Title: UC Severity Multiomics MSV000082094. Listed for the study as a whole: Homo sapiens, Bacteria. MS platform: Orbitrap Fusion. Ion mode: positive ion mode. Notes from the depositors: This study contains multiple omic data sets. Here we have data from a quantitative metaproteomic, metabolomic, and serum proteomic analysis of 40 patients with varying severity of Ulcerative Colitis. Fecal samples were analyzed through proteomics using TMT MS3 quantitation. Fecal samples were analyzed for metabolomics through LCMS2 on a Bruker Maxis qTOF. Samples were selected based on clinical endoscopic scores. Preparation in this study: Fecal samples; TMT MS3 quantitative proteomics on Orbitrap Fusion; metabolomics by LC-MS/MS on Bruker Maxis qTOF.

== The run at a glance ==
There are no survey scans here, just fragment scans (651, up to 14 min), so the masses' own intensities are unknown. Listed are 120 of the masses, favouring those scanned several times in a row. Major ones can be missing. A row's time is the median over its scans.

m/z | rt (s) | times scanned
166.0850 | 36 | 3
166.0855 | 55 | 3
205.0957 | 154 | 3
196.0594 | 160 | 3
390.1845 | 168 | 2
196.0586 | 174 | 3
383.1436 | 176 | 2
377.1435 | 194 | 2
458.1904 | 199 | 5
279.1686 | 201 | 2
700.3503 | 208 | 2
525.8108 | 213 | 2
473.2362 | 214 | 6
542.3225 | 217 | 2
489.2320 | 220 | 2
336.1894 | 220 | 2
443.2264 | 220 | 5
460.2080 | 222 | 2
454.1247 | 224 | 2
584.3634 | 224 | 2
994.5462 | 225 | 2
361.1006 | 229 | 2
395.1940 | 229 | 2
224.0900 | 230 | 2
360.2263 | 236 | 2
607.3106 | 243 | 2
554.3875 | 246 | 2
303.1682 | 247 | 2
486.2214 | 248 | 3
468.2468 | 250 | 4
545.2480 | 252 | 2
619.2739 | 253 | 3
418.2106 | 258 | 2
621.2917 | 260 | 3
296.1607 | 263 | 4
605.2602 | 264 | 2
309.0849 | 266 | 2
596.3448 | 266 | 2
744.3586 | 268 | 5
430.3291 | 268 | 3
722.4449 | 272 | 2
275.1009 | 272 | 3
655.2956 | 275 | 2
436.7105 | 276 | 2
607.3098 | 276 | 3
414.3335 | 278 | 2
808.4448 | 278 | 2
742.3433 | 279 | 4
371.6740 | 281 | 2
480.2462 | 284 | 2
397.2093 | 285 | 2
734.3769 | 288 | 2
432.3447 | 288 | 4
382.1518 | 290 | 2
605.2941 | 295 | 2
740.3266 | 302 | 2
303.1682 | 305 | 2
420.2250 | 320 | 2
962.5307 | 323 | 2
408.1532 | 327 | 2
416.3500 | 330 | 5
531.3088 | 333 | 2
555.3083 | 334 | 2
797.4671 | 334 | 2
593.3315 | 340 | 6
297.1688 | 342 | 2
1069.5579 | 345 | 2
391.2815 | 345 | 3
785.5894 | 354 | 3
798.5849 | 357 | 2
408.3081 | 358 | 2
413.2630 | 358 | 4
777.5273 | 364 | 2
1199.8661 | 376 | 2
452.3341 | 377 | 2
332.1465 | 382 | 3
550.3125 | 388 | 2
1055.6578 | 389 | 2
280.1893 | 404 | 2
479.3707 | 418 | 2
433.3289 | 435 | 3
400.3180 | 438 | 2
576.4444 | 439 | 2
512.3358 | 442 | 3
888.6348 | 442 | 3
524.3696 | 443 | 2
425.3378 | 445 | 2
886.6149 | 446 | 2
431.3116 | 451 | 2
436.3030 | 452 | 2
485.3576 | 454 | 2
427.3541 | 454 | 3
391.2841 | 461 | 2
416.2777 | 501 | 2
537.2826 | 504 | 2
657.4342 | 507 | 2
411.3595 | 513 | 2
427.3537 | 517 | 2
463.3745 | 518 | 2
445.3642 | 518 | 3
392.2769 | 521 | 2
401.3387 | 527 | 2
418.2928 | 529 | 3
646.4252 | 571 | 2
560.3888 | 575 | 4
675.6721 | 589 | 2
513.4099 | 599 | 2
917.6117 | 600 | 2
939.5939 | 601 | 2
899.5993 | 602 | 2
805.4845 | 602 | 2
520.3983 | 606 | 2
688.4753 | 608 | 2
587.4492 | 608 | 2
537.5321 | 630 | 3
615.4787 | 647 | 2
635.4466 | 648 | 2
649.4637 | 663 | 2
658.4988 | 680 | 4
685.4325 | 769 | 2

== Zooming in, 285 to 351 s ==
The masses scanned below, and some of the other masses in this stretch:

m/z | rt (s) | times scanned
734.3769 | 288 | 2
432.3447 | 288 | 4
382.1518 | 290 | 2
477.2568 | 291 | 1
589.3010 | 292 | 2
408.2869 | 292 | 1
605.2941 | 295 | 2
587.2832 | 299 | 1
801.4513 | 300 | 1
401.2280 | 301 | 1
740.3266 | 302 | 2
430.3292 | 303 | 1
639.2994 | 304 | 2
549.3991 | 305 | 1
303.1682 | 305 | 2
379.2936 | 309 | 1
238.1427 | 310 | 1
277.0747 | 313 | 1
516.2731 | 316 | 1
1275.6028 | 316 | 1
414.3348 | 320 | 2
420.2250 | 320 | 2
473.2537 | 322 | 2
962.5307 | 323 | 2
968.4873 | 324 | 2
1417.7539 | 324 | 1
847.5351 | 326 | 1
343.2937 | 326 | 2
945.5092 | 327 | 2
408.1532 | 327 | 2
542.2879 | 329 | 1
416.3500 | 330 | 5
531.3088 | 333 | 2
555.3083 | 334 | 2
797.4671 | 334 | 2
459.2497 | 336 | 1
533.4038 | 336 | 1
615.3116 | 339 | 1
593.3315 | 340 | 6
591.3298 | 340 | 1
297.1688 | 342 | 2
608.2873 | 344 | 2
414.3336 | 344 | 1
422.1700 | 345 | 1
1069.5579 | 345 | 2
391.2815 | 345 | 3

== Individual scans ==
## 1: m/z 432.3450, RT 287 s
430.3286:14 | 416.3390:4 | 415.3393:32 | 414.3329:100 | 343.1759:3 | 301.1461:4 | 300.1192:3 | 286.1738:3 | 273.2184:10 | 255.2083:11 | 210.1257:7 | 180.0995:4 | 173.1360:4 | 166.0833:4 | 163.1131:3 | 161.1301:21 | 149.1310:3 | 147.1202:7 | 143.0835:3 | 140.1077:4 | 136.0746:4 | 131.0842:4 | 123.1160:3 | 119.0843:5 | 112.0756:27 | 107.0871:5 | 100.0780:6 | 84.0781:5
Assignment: Tentatively CC1CNC2C(C)C3C(CC4C5CCC6CC(O)CCC6(C)C5CCC43C)OC2(O)C1 or a related isomer (C27H45NO3, [M+H]+). (p = 0.50). Class: Steroids and steroid derivatives.
Peak formulas, by exact mass: 112.0756 C6H10NO+ | 119.0843 C9H11+ | 210.1257 C15H16N+ | 255.2083 C19H27+ | 273.2184 C19H29O+ | 414.3329 C27H44NO2+ loss of H2O
Ranked candidates for C27H45NO3 [M+H]+: CC1CNC2C(C)C3C(CC4C5CCC6CC(O)CCC6(C)C5CCC43C)OC2(O)C1, p=35% | CC1CNC2(CC1O)OC1CC3C4CCC5CC(O)CCC5(C)C4CCC3(C)C1C2C, p=6% | Peimine, CC1CCC2N(C1)CC1C3CC4C(CC(O)C5CC(O)CCC54C)C3CCC1C2(C)O, p=3% | none of these, p=56%

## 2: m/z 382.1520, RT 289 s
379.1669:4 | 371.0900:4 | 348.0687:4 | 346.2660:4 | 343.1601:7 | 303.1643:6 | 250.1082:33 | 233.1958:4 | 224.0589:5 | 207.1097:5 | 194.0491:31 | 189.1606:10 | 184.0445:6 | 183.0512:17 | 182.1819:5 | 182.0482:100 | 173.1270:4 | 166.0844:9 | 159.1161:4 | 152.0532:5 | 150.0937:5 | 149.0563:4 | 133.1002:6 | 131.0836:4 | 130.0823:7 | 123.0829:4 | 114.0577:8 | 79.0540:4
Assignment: Ion C16H24N5O4S+, likely [M+H]+ of C16H23N5O4S; structure open. (p = 0.74).
Peak formulas, by exact mass: 133.1002 C10H13+ | 149.0563 C4H9N2O4+ | 150.0937 C6H16NOS+ | 184.0445 C5H6N5O3+ | 194.0491 C7H8N5S+ | 224.0589 C8H10N5OS+
Ranked candidates for C16H23N5O4S [M+H]+: CSc1nc(NCC=C(C)C)c2ncn(C3OC(CO)C(O)C3O)c2n1, p=43% | C=C(C)CCNc1nc(SC)nc2c1ncn2C1OC(CO)C(O)C1O, p=5% | none of these, p=52%

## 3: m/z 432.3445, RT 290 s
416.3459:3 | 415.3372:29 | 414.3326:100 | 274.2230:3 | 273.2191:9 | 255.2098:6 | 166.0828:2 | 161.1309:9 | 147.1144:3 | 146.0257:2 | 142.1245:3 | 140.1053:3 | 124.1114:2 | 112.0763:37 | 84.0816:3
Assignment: Tentatively CC1CNC2C(C)C3C(CC4C5CCC6CC(O)CCC6(C)C5CCC43C)OC2(O)C1 or a related isomer (C27H45NO3, [M+H]+). (p = 0.51). Class: Steroids and steroid derivatives.
Peak formulas, by exact mass: 112.0763 C6H10NO+ | 161.1309 C12H17+ | 255.2098 C19H27+ | 273.2191 C19H29O+ | 414.3326 C27H44NO2+ loss of H2O
Ranked candidates for C27H45NO3 [M+H]+: CC1CNC2C(C)C3C(CC4C5CCC6CC(O)CCC6(C)C5CCC43C)OC2(O)C1, p=35% | CC1CNC2(CC1O)OC1CC3C4CCC5CC(O)CCC5(C)C4CCC3(C)C1C2C, p=6% | Peimine, CC1CCC2N(C1)CC1C3CC4C(CC(O)C5CC(O)CCC54C)C3CCC1C2(C)O, p=3% | none of these, p=56%

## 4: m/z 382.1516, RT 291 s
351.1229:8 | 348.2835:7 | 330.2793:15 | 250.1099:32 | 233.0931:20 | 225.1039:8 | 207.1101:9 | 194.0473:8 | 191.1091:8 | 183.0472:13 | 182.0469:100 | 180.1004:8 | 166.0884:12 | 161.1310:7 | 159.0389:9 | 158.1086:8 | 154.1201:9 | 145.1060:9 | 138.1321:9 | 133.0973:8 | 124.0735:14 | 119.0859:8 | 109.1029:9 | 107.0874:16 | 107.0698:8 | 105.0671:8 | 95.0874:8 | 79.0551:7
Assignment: [M+H]+ of C16H23N5O4S; best candidate, uncertain: CSc1nc(NCC=C(C)C)c2ncn(C3OC(CO)C(O)C3O)c2n1. (p = 0.68).
Peak formulas, by exact mass: 79.0551 C6H7+ | 107.0698 C4H11O3+ | 119.0859 C9H11+ | 124.0735 C5H8N4+• | 133.0973 C5H13N2O2+ | 159.0389 C5H7N2O4+ | 161.1310 C12H17+ | 166.0884 C6H16NO2S+ | 180.1004 C10H14NO2+ | 182.0469 C5H12NO4S+ | 183.0472 C9H11O2S+ | 191.1091 C9H19O2S+ | 225.1039 C11H17N2OS+
Ranked candidates for C16H23N5O4S [M+H]+: CSc1nc(NCC=C(C)C)c2ncn(C3OC(CO)C(O)C3O)c2n1, p=68% | none of these, p=32%

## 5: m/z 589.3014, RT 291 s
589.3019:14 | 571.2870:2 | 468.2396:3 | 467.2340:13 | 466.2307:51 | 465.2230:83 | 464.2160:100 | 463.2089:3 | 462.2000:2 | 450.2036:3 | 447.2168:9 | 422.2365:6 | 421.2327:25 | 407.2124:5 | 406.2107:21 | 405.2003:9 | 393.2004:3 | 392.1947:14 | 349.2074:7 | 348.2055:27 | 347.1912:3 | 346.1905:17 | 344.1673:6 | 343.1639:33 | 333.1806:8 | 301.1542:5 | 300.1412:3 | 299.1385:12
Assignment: Ion C33H41N4O6+, likely [M+H]+ of C33H40N4O6; structure open. (p = 0.87). Class: Tetrapyrroles and derivatives.
Peak formulas, by exact mass: 299.1385 C17H19N2O3+ | 301.1542 C17H21N2O3+ | 333.1806 C18H25N2O4+ | 343.1639 C19H23N2O4+ | 346.1905 C22H24N3O+ | 348.2055 C22H26N3O+ | 392.1947 C23H26N3O3+ | 405.2003 C21H29N2O6+ | 406.2107 C24H28N3O3+ | 447.2168 C28H31O5+ | 464.2160 C26H30N3O5+ | 465.2230 C28H33O6+ | 466.2307 C26H32N3O5+ | 589.3019 precursor
Ranked candidates for C33H40N4O6 [M+H]+: CC=C1C(=CC2=NC(=Cc3[nH]c(CC4NC(=O)C(CC)=C4C)c(C)c3CCC(=O)O)C(CCC(=O)O)=C2C)NC(=O)C1C (in silico), p=13% | none of these, p=87%

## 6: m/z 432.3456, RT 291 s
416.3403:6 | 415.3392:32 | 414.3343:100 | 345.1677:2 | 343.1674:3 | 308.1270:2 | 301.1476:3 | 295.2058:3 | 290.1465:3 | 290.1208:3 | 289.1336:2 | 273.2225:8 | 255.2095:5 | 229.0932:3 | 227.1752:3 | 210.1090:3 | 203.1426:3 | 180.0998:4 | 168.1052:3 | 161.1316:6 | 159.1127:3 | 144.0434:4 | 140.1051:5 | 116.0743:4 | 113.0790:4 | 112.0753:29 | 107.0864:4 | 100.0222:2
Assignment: Composition C27H46NO3+; not identified further. This scan alone may not settle the call. (p = 0.95).
Peak formulas, by exact mass: 112.0753 C6H10NO+ | 161.1316 C12H17+ | 255.2095 C19H27+ | 414.3343 C27H44NO2+ loss of H2O

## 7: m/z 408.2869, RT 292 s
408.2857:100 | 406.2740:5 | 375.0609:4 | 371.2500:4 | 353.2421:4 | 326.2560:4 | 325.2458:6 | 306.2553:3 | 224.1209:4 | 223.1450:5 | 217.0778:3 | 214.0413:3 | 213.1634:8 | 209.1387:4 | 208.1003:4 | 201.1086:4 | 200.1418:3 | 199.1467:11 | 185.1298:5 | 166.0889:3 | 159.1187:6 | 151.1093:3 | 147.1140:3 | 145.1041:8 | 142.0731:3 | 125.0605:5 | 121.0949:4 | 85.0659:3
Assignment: Tentative composition C27H38NO2+.

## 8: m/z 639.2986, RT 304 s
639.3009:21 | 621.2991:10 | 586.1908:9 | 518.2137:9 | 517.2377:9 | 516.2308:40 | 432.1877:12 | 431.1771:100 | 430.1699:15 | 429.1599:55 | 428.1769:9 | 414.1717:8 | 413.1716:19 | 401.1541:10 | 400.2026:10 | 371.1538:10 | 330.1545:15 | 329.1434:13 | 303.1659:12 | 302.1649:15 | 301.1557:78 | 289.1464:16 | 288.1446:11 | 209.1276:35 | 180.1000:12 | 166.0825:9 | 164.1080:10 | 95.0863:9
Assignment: Low-mass fragments fit 95.0863 C7H11+. No formula scored well. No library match.

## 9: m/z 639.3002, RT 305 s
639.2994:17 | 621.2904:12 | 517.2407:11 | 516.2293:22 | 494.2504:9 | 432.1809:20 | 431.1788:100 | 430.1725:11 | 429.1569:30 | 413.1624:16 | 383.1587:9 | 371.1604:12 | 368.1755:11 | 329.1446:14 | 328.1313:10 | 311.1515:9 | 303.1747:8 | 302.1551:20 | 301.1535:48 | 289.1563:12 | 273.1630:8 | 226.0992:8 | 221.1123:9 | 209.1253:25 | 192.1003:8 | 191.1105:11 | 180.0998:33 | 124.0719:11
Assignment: Losses from the precursor: H2O to 621.2904. Candidate ion formulas, none certain: C33H43N4O9+ 0.09. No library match.

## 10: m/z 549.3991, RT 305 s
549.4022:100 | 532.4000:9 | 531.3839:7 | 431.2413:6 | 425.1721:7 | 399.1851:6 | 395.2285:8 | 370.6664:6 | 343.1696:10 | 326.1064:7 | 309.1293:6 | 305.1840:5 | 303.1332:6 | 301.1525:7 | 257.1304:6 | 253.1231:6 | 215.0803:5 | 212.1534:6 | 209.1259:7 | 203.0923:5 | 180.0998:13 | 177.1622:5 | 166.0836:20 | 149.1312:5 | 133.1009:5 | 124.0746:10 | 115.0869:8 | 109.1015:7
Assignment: Low-mass fragments fit 133.1009 C10H13+, 115.0869 C5H11N2O+, 109.1015 C8H13+. No formula scored well. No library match.

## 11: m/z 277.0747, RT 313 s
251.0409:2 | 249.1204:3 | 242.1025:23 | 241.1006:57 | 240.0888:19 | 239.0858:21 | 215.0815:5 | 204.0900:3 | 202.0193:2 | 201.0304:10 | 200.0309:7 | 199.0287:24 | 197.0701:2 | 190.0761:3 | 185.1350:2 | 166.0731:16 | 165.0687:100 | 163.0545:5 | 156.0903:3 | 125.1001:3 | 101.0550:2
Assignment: Losses from the precursor: C6H6 to 199.0287. Candidate ion formulas, none certain: C19H14Cl+ 0.11. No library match.

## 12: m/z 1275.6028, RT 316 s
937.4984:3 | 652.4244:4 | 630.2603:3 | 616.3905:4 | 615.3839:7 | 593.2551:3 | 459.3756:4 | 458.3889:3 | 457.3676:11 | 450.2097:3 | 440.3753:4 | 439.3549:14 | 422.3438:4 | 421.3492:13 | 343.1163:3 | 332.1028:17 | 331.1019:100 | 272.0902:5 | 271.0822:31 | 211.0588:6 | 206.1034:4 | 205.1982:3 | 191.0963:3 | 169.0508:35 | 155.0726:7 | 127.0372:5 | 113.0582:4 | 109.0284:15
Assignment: Likely Soyasaponin Af, CC(=O)OCC1OC(OC2C(O)COC(OC3C(O)C(C)(C)CC4C5=CCC6C7(C)CCC(OC8OC(C(=O)O)C(O)C(O)C8OC8OC(CO)C(O)C(O)C8O)C(C)(CO)C7CCC6(C)C5(C)CCC43C)C2O)C(OC(C)=O)C(OC(C)=O)C1OC(C)=O or a close isomer (C61H94O28, [M+H]+). (p = 0.73). Class: Organooxygen compounds.
Peak formulas, by exact mass: 109.0284 C6H5O2+ | 127.0372 C6H7O3+ | 211.0588 C10H11O5+ | 271.0822 C12H15O7+ | 331.1019 C14H19O9+ | 421.3492 C23H49O6+ | 439.3549 C30H47O2+ | 457.3676 C30H49O3+

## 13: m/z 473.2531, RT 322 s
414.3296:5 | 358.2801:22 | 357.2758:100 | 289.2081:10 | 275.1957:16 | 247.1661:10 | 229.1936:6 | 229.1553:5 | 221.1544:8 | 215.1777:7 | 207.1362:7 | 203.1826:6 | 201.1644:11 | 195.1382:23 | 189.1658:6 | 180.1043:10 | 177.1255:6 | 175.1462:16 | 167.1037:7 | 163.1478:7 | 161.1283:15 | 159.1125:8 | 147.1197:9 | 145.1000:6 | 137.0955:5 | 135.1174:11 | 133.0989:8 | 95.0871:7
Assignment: Composition C24H41O7S+; not identified further. This scan alone may not settle the call. Much of the strong signal is not assigned to this ion.

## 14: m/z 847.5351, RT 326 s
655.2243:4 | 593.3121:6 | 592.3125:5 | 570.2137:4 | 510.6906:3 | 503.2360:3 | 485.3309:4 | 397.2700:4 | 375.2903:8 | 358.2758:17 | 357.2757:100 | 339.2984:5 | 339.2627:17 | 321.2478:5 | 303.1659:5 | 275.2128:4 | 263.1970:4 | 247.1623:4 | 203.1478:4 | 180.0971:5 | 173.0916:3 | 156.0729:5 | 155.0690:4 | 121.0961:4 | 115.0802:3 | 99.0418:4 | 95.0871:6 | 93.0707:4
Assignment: Tentative composition C48H79O10S+. (p = 0.55).
Peak formulas, by exact mass: 357.2757 C24H37O2+ | 593.3121 C32H49O8S+

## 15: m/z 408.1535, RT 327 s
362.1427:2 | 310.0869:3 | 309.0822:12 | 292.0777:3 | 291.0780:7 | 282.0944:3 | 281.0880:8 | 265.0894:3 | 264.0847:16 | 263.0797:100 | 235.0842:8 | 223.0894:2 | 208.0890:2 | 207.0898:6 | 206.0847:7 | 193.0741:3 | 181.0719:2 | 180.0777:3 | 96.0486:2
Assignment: Ion C22H22N3O5+, likely [M+H]+ of C22H21N3O5; structure open. (p = 0.84).
Peak formulas, by exact mass: 207.0898 C14H11N2+ | 235.0842 C15H11N2O+ | 263.0797 C16H11N2O2+
Ranked candidates for C22H21N3O5 [M+H]+: CC(C)C(NC(=O)c1cc2c([nH]c3ccccc32)c(-c2ccc(CO)o2)n1)C(=O)O (in silico), p=21% | none of these, p=79%

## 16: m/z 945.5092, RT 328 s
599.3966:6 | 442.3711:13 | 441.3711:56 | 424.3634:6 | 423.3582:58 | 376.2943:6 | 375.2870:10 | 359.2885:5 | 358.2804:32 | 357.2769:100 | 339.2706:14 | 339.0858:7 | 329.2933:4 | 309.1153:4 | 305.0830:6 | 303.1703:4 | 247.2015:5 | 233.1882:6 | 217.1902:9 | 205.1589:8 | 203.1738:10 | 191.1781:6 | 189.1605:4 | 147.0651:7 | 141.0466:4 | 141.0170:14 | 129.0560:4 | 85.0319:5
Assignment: Tentative composition C48H81O14S2+. This scan alone may not settle the call. (p = 0.73).
Peak formulas, by exact mass: 141.0170 C6H5O4+ | 147.0651 C6H11O4+ | 191.1781 C14H23+ | 205.1589 C14H21O+ | 233.1882 C16H25O+ | 305.0830 C16H17O4S+ | 339.2706 C21H39OS+ | 357.2769 C24H37O2+ | 375.2870 C24H39O3+ | 423.3582 C30H47O+
Ranked candidates for C24H40O7S [2M+H]+: Ursodeoxycholic acid 3-sulfate, CC(CCC(=O)O)C1CCC2C3C(O)CC4CC(OS(=O)(=O)O)CCC4(C)C3CCC12C, p=8% | CC(CCC(=O)O)C1CCC2C3CCC4CC(OS(=O)(=O)O)CCC4(C)C3CC(O)C12C, p=7% | deoxycholic acid 12-sulfate, CC(CCC(=O)O)C1CCC2C3CCC4CC(O)CCC4(C)C3CC(OS(=O)(=O)O)C12C, p=3% | none of these, p=82%

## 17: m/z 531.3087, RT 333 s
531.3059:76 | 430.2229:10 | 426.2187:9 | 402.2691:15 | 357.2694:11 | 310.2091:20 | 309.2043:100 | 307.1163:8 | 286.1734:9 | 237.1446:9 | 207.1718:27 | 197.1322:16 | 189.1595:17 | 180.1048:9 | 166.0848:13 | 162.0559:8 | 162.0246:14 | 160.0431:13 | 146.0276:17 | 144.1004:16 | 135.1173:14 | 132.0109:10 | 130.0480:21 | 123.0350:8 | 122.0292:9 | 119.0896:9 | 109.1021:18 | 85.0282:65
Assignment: Losses from the precursor: C5H7NO3 to 402.2691. Low-mass fragments fit 135.1173 C10H15+, 85.0282 C4H5O2+. No formula scored well. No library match.

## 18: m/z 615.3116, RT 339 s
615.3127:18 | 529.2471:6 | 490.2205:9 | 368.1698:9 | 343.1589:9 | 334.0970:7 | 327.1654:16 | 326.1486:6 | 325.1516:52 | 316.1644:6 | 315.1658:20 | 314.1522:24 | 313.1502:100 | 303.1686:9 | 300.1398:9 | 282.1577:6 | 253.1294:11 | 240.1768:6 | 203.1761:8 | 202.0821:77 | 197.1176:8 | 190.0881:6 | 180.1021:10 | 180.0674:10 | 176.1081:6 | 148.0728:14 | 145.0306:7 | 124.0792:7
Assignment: [M+Na]+ of C33H44N4O6; best candidate, uncertain: Urobilinogen, CCC1=C(C)C(Cc2[nH]c(Cc3[nH]c(CC4NC(=O)C(C)=C4CC)c(C)c3CCC(=O)O)c(CCC(=O)O)c2C)NC1=O. (p = 0.53). Class: Tetrapyrroles and derivatives.
Peak formulas, by exact mass: 148.0728 C7H11NNaO+ | 180.1021 C10H14NO2+ | 197.1176 C11H17O3+ | 300.1398 C12H23NNaO6+ | 368.1698 C22H23N3NaO+ | 615.3127 precursor
Ranked candidates for C33H44N4O6 [M+Na]+: Urobilinogen, CCC1=C(C)C(Cc2[nH]c(Cc3[nH]c(CC4NC(=O)C(C)=C4CC)c(C)c3CCC(=O)O)c(CCC(=O)O)c2C)NC1=O, p=53% | CCC1=C(C)C(Cc2[nH]c(Cc3[nH]c(CC4NC(=O)C(CC)=C4C)c(C)c3CCC(=O)O)c(CCC(=O)O)c2C)NC1=O, p=16% | none of these, p=31%

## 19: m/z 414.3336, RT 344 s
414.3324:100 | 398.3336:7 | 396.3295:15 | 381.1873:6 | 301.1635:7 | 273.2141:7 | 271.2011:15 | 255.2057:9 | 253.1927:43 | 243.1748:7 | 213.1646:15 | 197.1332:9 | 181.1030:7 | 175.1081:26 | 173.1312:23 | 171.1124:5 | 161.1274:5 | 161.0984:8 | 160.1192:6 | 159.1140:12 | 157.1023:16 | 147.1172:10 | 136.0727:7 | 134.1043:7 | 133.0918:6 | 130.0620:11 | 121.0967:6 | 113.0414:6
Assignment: Composition C27H44NO2+; not identified further.

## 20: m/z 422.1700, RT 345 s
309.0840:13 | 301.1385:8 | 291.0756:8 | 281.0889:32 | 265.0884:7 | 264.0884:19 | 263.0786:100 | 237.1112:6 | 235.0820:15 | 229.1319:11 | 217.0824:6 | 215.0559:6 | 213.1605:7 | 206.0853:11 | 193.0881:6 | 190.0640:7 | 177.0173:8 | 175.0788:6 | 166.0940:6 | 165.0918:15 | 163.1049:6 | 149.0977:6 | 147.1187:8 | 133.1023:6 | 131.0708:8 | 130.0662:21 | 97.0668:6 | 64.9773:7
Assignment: Ion C23H24N3O5+, likely [M+H]+ of C23H23N3O5; structure open. (p = 0.77).
Peak formulas, by exact mass: 177.0173 C9H5O4+ | 190.0640 C14H8N+ | 217.0824 C8H13N2O5+ | 229.1319 C14H17N2O+ | 235.0820 C12H13NO4+• | 237.1112 C13H17O4+ | 263.0786 C16H11N2O2+ | 264.0884 C16H12N2O2+• | 281.0889 C16H13N2O3+ | 291.0756 C17H11N2O3+ | 309.0840 C17H13N2O4+

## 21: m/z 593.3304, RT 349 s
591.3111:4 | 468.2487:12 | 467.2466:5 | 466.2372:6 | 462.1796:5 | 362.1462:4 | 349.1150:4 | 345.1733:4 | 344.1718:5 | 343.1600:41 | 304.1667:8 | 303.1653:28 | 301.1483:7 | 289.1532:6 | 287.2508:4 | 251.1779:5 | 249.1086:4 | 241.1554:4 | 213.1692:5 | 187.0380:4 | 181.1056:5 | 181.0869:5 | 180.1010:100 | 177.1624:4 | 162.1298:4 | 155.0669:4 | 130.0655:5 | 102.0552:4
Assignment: Elutes with scan 18, and the two masses fit one molecule, C33H44N4O6, as [M+Na]+ there and [M+H]+ here. The ion is then C33H45N4O6+.
Peak formulas, by exact mass: 102.0552 C4H8NO2+ | 130.0655 C9H8N+ | 177.1624 C13H21+ | 180.1010 C10H14NO2+ | 213.1692 C10H21N4O+ | 241.1554 C12H21N2O3+ | 249.1086 C9H17N2O6+ | 251.1779 C19H23+ | 289.1532 C16H21N2O3+ | 301.1483 C12H21N4O5+ | 303.1653 C12H23N4O5+ | 343.1600 C14H23N4O6+ | 466.2372 C31H32NO3+
Ranked candidates for C33H44N4O6 [M+H]+: Urobilinogen, CCC1=C(C)C(Cc2[nH]c(Cc3[nH]c(CC4NC(=O)C(C)=C4CC)c(C)c3CCC(=O)O)c(CCC(=O)O)c2C)NC1=O, p=46% | CCC1=C(C)C(Cc2[nH]c(Cc3[nH]c(C=C4NC(=O)C(C)C4CC)c(C)c3CCC(=O)O)c(CCC(=O)O)c2C)NC1=O, p=4% | CCC1=C(C)C(Cc2[nH]c(Cc3[nH]c(CC4NC(=O)C(CC)=C4C)c(C)c3CCC(=O)O)c(CCC(=O)O)c2C)NC1=O, p=4% | none of these, p=46%

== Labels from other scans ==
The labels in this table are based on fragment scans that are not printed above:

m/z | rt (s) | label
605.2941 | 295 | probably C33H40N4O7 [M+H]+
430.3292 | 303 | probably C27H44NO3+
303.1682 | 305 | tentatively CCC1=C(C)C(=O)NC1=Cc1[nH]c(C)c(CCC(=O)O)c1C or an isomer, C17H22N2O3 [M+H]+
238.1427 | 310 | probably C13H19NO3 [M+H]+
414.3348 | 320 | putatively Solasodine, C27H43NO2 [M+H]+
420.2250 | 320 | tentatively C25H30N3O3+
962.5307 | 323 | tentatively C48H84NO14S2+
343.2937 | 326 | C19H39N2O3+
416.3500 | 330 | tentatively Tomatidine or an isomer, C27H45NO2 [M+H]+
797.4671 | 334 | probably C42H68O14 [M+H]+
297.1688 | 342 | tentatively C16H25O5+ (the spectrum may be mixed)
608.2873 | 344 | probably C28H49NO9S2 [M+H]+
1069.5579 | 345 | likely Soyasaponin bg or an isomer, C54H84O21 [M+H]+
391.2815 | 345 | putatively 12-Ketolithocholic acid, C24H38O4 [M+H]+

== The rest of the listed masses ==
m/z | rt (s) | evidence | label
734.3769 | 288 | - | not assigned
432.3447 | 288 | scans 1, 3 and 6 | tentatively CC1CNC2C(C)C3C(CC4C5CCC6CC(O)CCC6(C)C5CCC43C)OC2(O)C1 or an isomer, C27H45NO3 [M+H]+
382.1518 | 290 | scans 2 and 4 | tentatively CSc1nc(NCC=C(C)C)c2ncn(C3OC(CO)C(O)C3O)c2n1, C16H23N5O4S [M+H]+
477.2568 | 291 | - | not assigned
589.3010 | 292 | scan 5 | probably C33H40N4O6 [M+H]+
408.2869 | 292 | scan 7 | tentatively C27H38NO2+
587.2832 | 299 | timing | probably [M+H-H2O]+ of the molecule that gives 605.2941 (C33H40N4O7)
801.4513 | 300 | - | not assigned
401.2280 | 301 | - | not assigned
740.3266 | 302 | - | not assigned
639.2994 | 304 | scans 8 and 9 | not assigned
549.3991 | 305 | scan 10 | not assigned
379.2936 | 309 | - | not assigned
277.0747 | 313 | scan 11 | not assigned
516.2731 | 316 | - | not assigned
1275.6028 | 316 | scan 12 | likely Soyasaponin Af or an isomer, C61H94O28 [M+H]+
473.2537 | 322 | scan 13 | probably C24H41O7S+ (the spectrum may be mixed)
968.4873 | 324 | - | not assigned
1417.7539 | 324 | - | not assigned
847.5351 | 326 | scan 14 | tentatively C48H79O10S+
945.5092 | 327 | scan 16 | tentatively C48H81O14S2+
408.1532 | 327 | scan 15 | probably C22H21N3O5 [M+H]+
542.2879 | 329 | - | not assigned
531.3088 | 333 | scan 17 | not assigned
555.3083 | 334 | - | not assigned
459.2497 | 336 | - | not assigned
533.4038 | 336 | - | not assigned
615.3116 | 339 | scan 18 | tentatively Urobilinogen, C33H44N4O6 [M+Na]+
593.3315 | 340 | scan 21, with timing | probably [M+H]+ of the molecule that gives 615.3116 (tentatively Urobilinogen)
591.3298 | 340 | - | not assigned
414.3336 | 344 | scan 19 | probably C27H44NO2+
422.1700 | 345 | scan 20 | probably C23H23N3O5 [M+H]+

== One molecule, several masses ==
- At 295 s, 2 masses probably come from one molecule, C33H40N4O7: 605.2941 [M+H]+ and 587.2832 [M+H-H2O]+.
- At 339 s, 2 masses probably come from one molecule, tentatively Urobilinogen (C33H44N4O6): 615.3116 [M+Na]+ and 593.3315 [M+H]+.